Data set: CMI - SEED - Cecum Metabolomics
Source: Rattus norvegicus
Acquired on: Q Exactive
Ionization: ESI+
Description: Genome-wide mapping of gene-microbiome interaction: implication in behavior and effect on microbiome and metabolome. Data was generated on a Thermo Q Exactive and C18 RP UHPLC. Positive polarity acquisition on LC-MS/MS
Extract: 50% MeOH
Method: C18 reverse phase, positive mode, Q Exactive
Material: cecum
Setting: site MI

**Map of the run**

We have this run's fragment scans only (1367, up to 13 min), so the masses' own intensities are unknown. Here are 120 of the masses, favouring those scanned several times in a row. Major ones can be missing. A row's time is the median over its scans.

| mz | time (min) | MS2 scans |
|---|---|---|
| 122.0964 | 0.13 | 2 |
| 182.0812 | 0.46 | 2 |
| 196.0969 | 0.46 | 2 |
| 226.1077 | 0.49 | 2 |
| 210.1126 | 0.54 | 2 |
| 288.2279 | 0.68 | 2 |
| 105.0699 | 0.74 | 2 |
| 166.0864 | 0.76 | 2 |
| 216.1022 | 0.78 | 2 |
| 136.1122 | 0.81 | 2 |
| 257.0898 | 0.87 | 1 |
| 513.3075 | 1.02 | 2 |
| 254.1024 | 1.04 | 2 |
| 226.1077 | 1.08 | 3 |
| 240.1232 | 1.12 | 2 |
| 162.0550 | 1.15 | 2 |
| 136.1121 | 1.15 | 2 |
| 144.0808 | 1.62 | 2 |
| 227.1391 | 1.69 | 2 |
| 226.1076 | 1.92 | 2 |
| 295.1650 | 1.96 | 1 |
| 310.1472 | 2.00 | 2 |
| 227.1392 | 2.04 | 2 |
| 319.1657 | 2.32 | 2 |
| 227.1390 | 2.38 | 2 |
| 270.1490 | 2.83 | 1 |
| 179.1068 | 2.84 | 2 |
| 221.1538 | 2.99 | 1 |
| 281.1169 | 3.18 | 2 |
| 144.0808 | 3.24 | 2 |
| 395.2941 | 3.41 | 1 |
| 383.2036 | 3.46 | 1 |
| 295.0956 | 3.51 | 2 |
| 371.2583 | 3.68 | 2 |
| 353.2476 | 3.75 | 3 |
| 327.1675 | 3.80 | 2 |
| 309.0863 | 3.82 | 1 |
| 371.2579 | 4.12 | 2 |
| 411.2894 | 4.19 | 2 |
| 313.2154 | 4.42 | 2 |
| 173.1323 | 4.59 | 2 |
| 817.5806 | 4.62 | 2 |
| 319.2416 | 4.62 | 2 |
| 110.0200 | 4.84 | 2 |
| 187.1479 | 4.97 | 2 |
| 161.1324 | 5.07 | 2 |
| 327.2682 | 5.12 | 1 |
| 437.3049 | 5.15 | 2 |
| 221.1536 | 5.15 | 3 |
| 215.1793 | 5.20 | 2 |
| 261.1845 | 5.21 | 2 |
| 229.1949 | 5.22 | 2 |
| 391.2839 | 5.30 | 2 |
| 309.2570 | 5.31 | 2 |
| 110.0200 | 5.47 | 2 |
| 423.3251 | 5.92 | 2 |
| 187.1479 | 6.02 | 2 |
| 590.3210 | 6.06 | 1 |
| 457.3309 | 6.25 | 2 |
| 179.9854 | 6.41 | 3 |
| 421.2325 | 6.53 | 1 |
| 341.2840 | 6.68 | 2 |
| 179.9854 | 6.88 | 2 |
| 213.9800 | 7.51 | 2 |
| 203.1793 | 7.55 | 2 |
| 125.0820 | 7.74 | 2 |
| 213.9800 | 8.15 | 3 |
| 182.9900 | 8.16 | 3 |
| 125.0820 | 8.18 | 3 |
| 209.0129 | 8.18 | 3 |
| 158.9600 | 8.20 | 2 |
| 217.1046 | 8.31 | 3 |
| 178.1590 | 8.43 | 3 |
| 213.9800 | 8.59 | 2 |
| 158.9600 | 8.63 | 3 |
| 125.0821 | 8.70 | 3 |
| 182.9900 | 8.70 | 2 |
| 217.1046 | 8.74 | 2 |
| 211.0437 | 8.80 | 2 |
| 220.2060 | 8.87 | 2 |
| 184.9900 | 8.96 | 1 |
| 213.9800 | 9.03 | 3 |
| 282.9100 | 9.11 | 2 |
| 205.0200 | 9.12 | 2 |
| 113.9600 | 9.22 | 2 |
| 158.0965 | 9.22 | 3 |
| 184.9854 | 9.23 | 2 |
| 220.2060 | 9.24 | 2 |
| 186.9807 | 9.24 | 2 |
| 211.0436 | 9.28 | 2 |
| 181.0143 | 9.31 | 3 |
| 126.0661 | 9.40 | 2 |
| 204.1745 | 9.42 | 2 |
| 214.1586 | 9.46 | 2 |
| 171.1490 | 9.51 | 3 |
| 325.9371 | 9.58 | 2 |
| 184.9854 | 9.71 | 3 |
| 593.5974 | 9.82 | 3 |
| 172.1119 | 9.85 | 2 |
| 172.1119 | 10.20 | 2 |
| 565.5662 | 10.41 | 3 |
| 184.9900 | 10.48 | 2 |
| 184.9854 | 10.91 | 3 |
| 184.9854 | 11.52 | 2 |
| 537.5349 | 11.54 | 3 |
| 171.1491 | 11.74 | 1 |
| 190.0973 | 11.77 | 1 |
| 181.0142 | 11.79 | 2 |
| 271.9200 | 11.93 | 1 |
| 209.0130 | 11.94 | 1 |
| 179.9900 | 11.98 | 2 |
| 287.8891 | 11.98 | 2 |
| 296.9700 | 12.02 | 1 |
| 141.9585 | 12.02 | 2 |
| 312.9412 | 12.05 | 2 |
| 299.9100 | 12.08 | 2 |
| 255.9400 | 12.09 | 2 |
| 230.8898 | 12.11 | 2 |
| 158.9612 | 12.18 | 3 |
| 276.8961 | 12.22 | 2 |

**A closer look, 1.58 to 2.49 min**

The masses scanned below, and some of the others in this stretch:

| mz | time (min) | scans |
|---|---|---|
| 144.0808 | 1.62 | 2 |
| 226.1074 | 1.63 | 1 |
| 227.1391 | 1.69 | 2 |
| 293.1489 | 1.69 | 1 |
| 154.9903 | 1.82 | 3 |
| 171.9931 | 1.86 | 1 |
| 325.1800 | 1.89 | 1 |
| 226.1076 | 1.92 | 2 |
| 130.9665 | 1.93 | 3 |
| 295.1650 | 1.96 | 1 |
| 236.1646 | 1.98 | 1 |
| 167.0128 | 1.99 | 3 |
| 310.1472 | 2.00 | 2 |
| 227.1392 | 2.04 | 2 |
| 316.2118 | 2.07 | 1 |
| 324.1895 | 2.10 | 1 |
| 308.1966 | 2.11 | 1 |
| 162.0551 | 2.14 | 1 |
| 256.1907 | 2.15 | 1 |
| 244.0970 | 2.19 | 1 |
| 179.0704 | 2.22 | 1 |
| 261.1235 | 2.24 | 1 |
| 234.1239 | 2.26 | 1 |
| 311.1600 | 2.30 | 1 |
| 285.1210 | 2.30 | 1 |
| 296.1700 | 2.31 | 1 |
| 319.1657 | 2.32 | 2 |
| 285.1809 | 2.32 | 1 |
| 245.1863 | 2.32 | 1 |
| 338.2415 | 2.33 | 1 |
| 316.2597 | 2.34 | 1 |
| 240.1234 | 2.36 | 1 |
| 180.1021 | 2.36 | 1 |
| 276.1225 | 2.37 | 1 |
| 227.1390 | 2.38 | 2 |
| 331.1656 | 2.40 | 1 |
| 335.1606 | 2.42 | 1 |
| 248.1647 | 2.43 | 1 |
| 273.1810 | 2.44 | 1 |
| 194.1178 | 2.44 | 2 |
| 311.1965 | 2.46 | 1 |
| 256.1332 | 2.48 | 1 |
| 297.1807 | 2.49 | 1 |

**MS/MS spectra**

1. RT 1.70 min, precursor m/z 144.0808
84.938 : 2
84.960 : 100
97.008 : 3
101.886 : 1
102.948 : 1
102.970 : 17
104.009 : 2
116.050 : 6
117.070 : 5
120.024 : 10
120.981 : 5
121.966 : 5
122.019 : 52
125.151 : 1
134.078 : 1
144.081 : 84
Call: Ion formula probably C10H10N+. This spectrum alone may not be enough to confirm it. Much of the strong signal is not assigned to this ion.

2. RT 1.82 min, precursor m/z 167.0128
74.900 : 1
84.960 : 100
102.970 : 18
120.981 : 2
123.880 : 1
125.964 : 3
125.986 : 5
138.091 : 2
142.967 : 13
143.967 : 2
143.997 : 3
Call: Likely inorganic or metal-containing ion. Confidence 0.80.

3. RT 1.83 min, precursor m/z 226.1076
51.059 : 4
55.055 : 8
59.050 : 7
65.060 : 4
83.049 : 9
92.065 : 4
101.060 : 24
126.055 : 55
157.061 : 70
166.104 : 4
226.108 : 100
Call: Ion formula probably C11H16NO4+. Confidence 0.63.
Peak formulas, by exact mass:
  55.055: C4H7+
  59.050: C3H7O+
  83.049: C5H7O+
  101.060: C5H9O2+
  126.055: C6H8NO2+
  226.108: C11H16NO4+ precursor
Ranked candidates for C11H15NO4 [M+H]+:
  5-(3-hydroxy-2-methyl-4-oxo-1-pyridinyl)pentanoic acid, Cc1c(O)c(=O)ccn1CCCCC(=O)O, p=0.35
  not listed, p=0.65

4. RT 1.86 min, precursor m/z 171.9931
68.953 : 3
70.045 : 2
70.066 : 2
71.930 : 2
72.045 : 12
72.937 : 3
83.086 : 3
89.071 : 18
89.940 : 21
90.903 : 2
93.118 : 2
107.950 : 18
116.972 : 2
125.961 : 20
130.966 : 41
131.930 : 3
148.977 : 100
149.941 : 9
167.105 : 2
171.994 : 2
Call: Likely inorganic or metal-containing ion. Confidence 0.80.

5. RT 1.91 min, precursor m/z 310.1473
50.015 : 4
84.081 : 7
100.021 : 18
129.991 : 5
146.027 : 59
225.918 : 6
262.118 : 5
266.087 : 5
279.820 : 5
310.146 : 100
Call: Likely formula C16H23NO3S ([M+H]+, ion C16H24NO3S+). A better scan would help confirm this. Confidence 0.74.
Peak formulas, by exact mass:
  84.081: C5H10N+
  100.021: C4H6NS+
  146.027: C5H8NO2S+
  310.146: C16H24NO3S+ precursor
Ranked candidates for C16H23NO3S [M+H]+:
  CCC(C)(C)c1ccc(OCC2NC(C(=O)O)CS2)cc1, p=0.19
  Cc1ccc(C(C)(C)C)c(OCC2NC(C(=O)O)CS2)c1, p=0.06
  Cc1cc(C)c(C2SCC(=O)N2CCOCCO)c(C)c1, p=0.03
  not listed, p=0.72

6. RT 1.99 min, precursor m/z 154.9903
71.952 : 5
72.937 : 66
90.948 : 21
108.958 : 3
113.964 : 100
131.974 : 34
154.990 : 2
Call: Likely inorganic or metal-containing ion. Confidence 0.80.

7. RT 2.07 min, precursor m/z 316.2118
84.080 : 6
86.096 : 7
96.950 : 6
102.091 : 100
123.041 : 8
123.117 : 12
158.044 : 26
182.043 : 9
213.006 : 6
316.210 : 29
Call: Likely formula C16H29NO5 ([M+H]+, ion C16H30NO5+). A better scan would help confirm this. Confidence 0.83.
Peak formulas, by exact mass:
  84.080: C5H10N+
  86.096: C5H12N+
  102.091: C5H12NO+
  123.117: C9H15+
  158.044: C6H8NO4+
  316.210: C16H30NO5+ precursor

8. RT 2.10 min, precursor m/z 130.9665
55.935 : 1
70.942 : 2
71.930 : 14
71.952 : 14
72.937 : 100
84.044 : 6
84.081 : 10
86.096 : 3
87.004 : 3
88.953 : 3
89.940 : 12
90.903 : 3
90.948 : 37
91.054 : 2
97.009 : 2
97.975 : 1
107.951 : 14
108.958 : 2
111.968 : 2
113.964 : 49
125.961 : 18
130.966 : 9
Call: Likely inorganic or metal-containing ion. Confidence 0.80.

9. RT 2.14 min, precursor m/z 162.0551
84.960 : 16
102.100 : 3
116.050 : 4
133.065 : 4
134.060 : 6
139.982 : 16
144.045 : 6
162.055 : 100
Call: Ion formula probably C9H8NO2+.

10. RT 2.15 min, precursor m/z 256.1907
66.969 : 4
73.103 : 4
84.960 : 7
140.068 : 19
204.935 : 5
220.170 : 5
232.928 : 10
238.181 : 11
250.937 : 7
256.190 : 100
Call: Ion formula probably C14H26NO3+. A better scan would help confirm this.

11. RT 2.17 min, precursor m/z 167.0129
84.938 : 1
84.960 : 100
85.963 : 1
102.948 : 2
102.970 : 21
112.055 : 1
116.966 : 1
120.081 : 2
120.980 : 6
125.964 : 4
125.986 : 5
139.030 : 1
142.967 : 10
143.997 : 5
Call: Likely inorganic or metal-containing ion. Confidence 0.80.

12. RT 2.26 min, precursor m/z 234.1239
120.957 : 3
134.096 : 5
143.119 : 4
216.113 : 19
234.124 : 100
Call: Likely formula C12H15N3O2 ([M+H]+, ion C12H16N3O2+). Confidence 0.88.
Peak formulas, by exact mass:
  134.096: C9H12N+
  216.113: C12H14N3O+ (H2O lost)
  234.124: C12H16N3O2+ precursor

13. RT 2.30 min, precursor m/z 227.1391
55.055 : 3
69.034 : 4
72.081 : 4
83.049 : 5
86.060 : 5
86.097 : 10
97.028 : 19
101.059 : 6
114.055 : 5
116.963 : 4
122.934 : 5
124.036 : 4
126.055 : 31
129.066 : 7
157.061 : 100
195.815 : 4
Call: [M+H]+ of C11H18N2O3; best candidate, uncertain: pentobarbital, CCCC(C)C1(CC)C(=O)NC(=O)NC1=O. Confidence 0.61.
Peak formulas, by exact mass:
  72.081: C4H10N+
  83.049: C5H7O+
  86.060: C4H8NO+
  86.097: C5H12N+
  97.028: C5H5O2+
  101.059: C5H9O2+
  114.055: C5H8NO2+
  126.055: C6H8NO2+
  129.066: C5H9N2O2+ (C6H10O lost)
  157.061: C6H9N2O3+ (C5H10 lost)
Ranked candidates for C11H18N2O3 [M+H]+:
  pentobarbital, CCCC(C)C1(CC)C(=O)NC(=O)NC1=O, p=0.61
  Amobarbital, CCC1(CCC(C)C)C(=O)N=C(O)NC1=O, p=0.14
  5-ethyl-5-pentan-3-yl-1,3-diazinane-2,4,6-trione, CCC(CC)C1(CC)C(=O)NC(=O)NC1=O, p=0.08
  not listed, p=0.17

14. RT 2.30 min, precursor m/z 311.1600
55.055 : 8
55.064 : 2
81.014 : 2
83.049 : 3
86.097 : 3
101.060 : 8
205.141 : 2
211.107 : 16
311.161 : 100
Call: Ion formula probably C15H23N2O5+. A better scan would help confirm this. Confidence 0.70.
Peak formulas, by exact mass:
  55.055: C4H7+
  83.049: C5H7O+
  86.097: C5H12N+
  101.060: C5H9O2+
  211.107: C10H15N2O3+
  311.161: C15H23N2O5+ precursor

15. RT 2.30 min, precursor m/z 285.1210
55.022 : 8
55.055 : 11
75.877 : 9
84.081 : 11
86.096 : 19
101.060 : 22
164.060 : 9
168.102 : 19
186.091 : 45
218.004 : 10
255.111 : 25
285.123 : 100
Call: Neutral losses: CH2O to 255.111. Small ions: 101.060 C5H9O2+, 86.096 C5H12N+, 84.081 C5H10N+, 55.055 C4H7+. No confident formula. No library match.

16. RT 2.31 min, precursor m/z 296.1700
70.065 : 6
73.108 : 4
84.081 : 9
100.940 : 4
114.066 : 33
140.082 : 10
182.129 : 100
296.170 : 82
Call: Small ions: 84.081 C5H10N+, 70.065 C4H8N+. No confident formula. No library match.

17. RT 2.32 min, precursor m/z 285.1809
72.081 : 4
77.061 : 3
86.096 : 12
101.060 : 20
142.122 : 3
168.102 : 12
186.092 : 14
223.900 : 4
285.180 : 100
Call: Likely formula C14H24N2O4 ([M+H]+, ion C14H25N2O4+). A better scan would help confirm this. Confidence 0.78.
Peak formulas, by exact mass:
  72.081: C4H10N+
  86.096: C5H12N+
  101.060: C5H9O2+
  142.122: C8H16NO+
  168.102: C9H14NO2+
  186.092: C12H12NO+
  285.180: C14H25N2O4+ precursor

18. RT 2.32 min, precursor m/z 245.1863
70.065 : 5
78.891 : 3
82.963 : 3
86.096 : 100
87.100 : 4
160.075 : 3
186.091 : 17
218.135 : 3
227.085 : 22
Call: Likely formula C12H24N2O3 ([M+H]+, ion C12H25N2O3+). A better scan would help confirm this. Confidence 0.70.
Peak formulas, by exact mass:
  70.065: C4H8N+
  86.096: C5H12N+
Ranked candidates for C12H24N2O3 [M+H]+:
  Leucylleucine, CC(C)CC(N)C(=O)NC(CC(C)C)C(=O)O, p=0.28
  H-Leu-Ile-OH, CCC(C)C(NC(=O)C(N)CC(C)C)C(=O)O, p=0.03
  not listed, p=0.69

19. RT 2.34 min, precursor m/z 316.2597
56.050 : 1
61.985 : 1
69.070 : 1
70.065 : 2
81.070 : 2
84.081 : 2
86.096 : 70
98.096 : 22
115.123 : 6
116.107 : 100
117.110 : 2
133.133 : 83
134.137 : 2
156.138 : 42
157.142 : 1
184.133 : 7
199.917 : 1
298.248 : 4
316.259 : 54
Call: Ranked ion formulas (unconfirmed): C16H34N3O3+, score 0.86. Top candidate: [M+H]+ of C16H33N3O3. Assuming C16H34N3O3+: fragments: 298.248 C16H32N3O2+, 184.133 C10H18NO2+, 156.138 C9H18NO+, 133.133 C6H17N2O+, 116.107 C6H14NO+, 115.123 C6H15N2+, 98.096 C6H12N+, 86.096 C5H12N+. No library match.

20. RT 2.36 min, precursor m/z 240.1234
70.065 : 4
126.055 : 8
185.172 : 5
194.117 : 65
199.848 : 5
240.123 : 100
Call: Ion formula probably C12H18NO4+. Confidence 0.50.
Peak formulas, by exact mass:
  70.065: C4H8N+
  126.055: C6H8NO2+
  194.117: C11H16NO2+ (CH2O2 lost)
  240.123: C12H18NO4+ precursor
Ranked candidates for C12H17NO4 [M+H]+:
  CCC(C(=O)O)N1C(=O)C2CCCCC2C1=O, p=0.35
  not listed, p=0.65

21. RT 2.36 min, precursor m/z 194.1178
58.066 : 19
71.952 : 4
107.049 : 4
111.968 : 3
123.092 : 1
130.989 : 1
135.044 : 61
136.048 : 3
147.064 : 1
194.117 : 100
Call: [M]+ of C11H16NO2; best candidate, uncertain: (4-carboxyphenyl)methyl-trimethylazanium, C[N+](C)(C)Cc1ccc(C(=O)O)cc1. Confidence 0.58.
Peak formulas, by exact mass:
  58.066: C3H8N+
  107.049: C7H7O+ (C4H9NO lost)
  135.044: C8H7O2+ (C3H9N lost)
  194.117: C11H16NO2+ precursor
Ranked candidates for C11H16NO2 [M]+:
  (4-carboxyphenyl)methyl-trimethylazanium, C[N+](C)(C)Cc1ccc(C(=O)O)cc1, p=0.58
  (3-carboxyphenyl)methyl-trimethylazanium, C[N+](C)(C)Cc1cccc(C(=O)O)c1, p=0.06
  not listed, p=0.36

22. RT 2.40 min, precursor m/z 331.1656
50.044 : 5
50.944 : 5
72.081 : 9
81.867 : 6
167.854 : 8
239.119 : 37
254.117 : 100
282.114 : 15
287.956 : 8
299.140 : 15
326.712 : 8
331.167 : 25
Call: Ion formula probably C18H23N2O4+. Confidence 0.62.
Peak formulas, by exact mass:
  72.081: C4H10N+
  239.119: C15H15N2O+ (C3H8O3 lost)
  254.117: C16H16NO2+ (C2H7NO2 lost)
  282.114: C17H16NO3+
  299.140: C17H19N2O3+ (CH4O lost)
  331.167: C18H23N2O4+ precursor

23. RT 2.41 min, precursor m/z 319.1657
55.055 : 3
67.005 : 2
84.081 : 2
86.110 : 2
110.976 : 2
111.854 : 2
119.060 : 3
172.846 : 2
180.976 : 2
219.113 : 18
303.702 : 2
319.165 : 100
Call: Ion formula probably C17H23N2O4+. A better scan would help confirm this. Confidence 0.60.
Peak formulas, by exact mass:
  55.055: C4H7+
  84.081: C5H10N+
  119.060: C7H7N2+
  219.113: C12H15N2O2+
  319.165: C17H23N2O4+ precursor

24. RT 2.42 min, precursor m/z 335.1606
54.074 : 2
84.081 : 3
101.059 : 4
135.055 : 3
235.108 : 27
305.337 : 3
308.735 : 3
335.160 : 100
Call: Likely formula C17H22N2O5 ([M+H]+, ion C17H23N2O5+). A better scan would help confirm this. Confidence 0.73.
Peak formulas, by exact mass:
  84.081: C5H10N+
  101.059: C5H9O2+
  135.055: C7H7N2O+
  235.108: C12H15N2O3+
  335.160: C17H23N2O5+ precursor

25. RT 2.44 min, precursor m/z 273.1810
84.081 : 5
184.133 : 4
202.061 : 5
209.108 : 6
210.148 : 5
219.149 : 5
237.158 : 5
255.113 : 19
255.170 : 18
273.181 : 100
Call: Ion formula probably C13H25N2O4+. A better scan would help confirm this. Confidence 0.69.
Peak formulas, by exact mass:
  84.081: C5H10N+
  184.133: C10H18NO2+ (C3H7NO2 lost)
  210.148: C12H20NO2+ (CH5NO2 lost)
  219.149: C13H19N2O+ (3 H2O lost)
  255.170: C13H23N2O3+ (H2O lost)
  273.181: C13H25N2O4+ precursor

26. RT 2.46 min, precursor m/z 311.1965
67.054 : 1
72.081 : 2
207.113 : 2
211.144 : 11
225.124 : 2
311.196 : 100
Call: Likely formula C16H26N2O4 ([M+H]+, ion C16H27N2O4+). Confidence 0.88.
Peak formulas, by exact mass:
  67.054: C5H7+
  72.081: C4H10N+
  207.113: C11H15N2O2+
  211.144: C11H19N2O2+
  225.124: C11H17N2O3+ (C5H10O lost)
  311.196: C16H27N2O4+ precursor

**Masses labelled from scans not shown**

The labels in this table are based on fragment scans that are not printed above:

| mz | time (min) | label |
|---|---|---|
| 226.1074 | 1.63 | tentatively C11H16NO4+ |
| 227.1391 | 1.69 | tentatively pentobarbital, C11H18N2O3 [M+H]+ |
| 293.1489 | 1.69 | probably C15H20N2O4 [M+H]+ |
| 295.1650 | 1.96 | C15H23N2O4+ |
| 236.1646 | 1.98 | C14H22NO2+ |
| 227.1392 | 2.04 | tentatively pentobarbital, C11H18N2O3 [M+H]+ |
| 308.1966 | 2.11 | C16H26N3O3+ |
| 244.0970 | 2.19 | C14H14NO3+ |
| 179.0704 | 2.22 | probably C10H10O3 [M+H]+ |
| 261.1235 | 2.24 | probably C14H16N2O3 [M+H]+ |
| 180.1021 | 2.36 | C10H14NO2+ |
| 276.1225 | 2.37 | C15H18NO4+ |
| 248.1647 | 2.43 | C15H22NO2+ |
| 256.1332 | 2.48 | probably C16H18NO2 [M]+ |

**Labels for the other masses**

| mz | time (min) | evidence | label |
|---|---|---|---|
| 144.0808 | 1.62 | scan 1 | tentatively C10H10N+ (the spectrum may be mixed) |
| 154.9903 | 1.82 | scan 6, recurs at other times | probably an inorganic or metal-containing ion (perhaps background, or a peak's tail) |
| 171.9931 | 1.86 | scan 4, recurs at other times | probably an inorganic or metal-containing ion (perhaps background, or a peak's tail) |
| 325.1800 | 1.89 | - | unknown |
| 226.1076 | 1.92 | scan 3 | tentatively C11H16NO4+ |
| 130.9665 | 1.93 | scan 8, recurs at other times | probably an inorganic or metal-containing ion (perhaps background, or a peak's tail) |
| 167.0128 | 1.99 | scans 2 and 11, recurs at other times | probably an inorganic or metal-containing ion (perhaps background, or a peak's tail) |
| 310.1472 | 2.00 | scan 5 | probably C16H23NO3S [M+H]+ |
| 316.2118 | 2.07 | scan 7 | probably C16H29NO5 [M+H]+ |
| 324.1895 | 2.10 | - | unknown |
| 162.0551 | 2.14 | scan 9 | tentatively C9H8NO2+ |
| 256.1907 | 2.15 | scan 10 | tentatively C14H26NO3+ |
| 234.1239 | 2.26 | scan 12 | probably C12H15N3O2 [M+H]+ |
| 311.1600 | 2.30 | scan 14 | tentatively C15H23N2O5+ |
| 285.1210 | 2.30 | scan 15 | unknown |
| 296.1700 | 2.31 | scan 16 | unknown |
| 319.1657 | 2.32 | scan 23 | tentatively C17H23N2O4+ |
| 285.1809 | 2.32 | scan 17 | probably C14H24N2O4 [M+H]+ |
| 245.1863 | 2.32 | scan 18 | probably C12H24N2O3 [M+H]+ |
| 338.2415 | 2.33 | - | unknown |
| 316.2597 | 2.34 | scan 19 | unknown |
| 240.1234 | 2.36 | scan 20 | tentatively C12H18NO4+ |
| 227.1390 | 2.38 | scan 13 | tentatively pentobarbital, C11H18N2O3 [M+H]+ |
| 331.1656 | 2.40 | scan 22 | tentatively C18H23N2O4+ |
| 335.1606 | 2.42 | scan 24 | probably C17H22N2O5 [M+H]+ |
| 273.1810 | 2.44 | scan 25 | tentatively C13H25N2O4+ |
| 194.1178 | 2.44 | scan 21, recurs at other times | tentatively (4-carboxyphenyl)methyl-trimethylazanium, C11H16NO2 [M]+, usually a lab contaminant (perhaps background, or a peak's tail) |
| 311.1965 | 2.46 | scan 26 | probably C16H26N2O4 [M+H]+ |
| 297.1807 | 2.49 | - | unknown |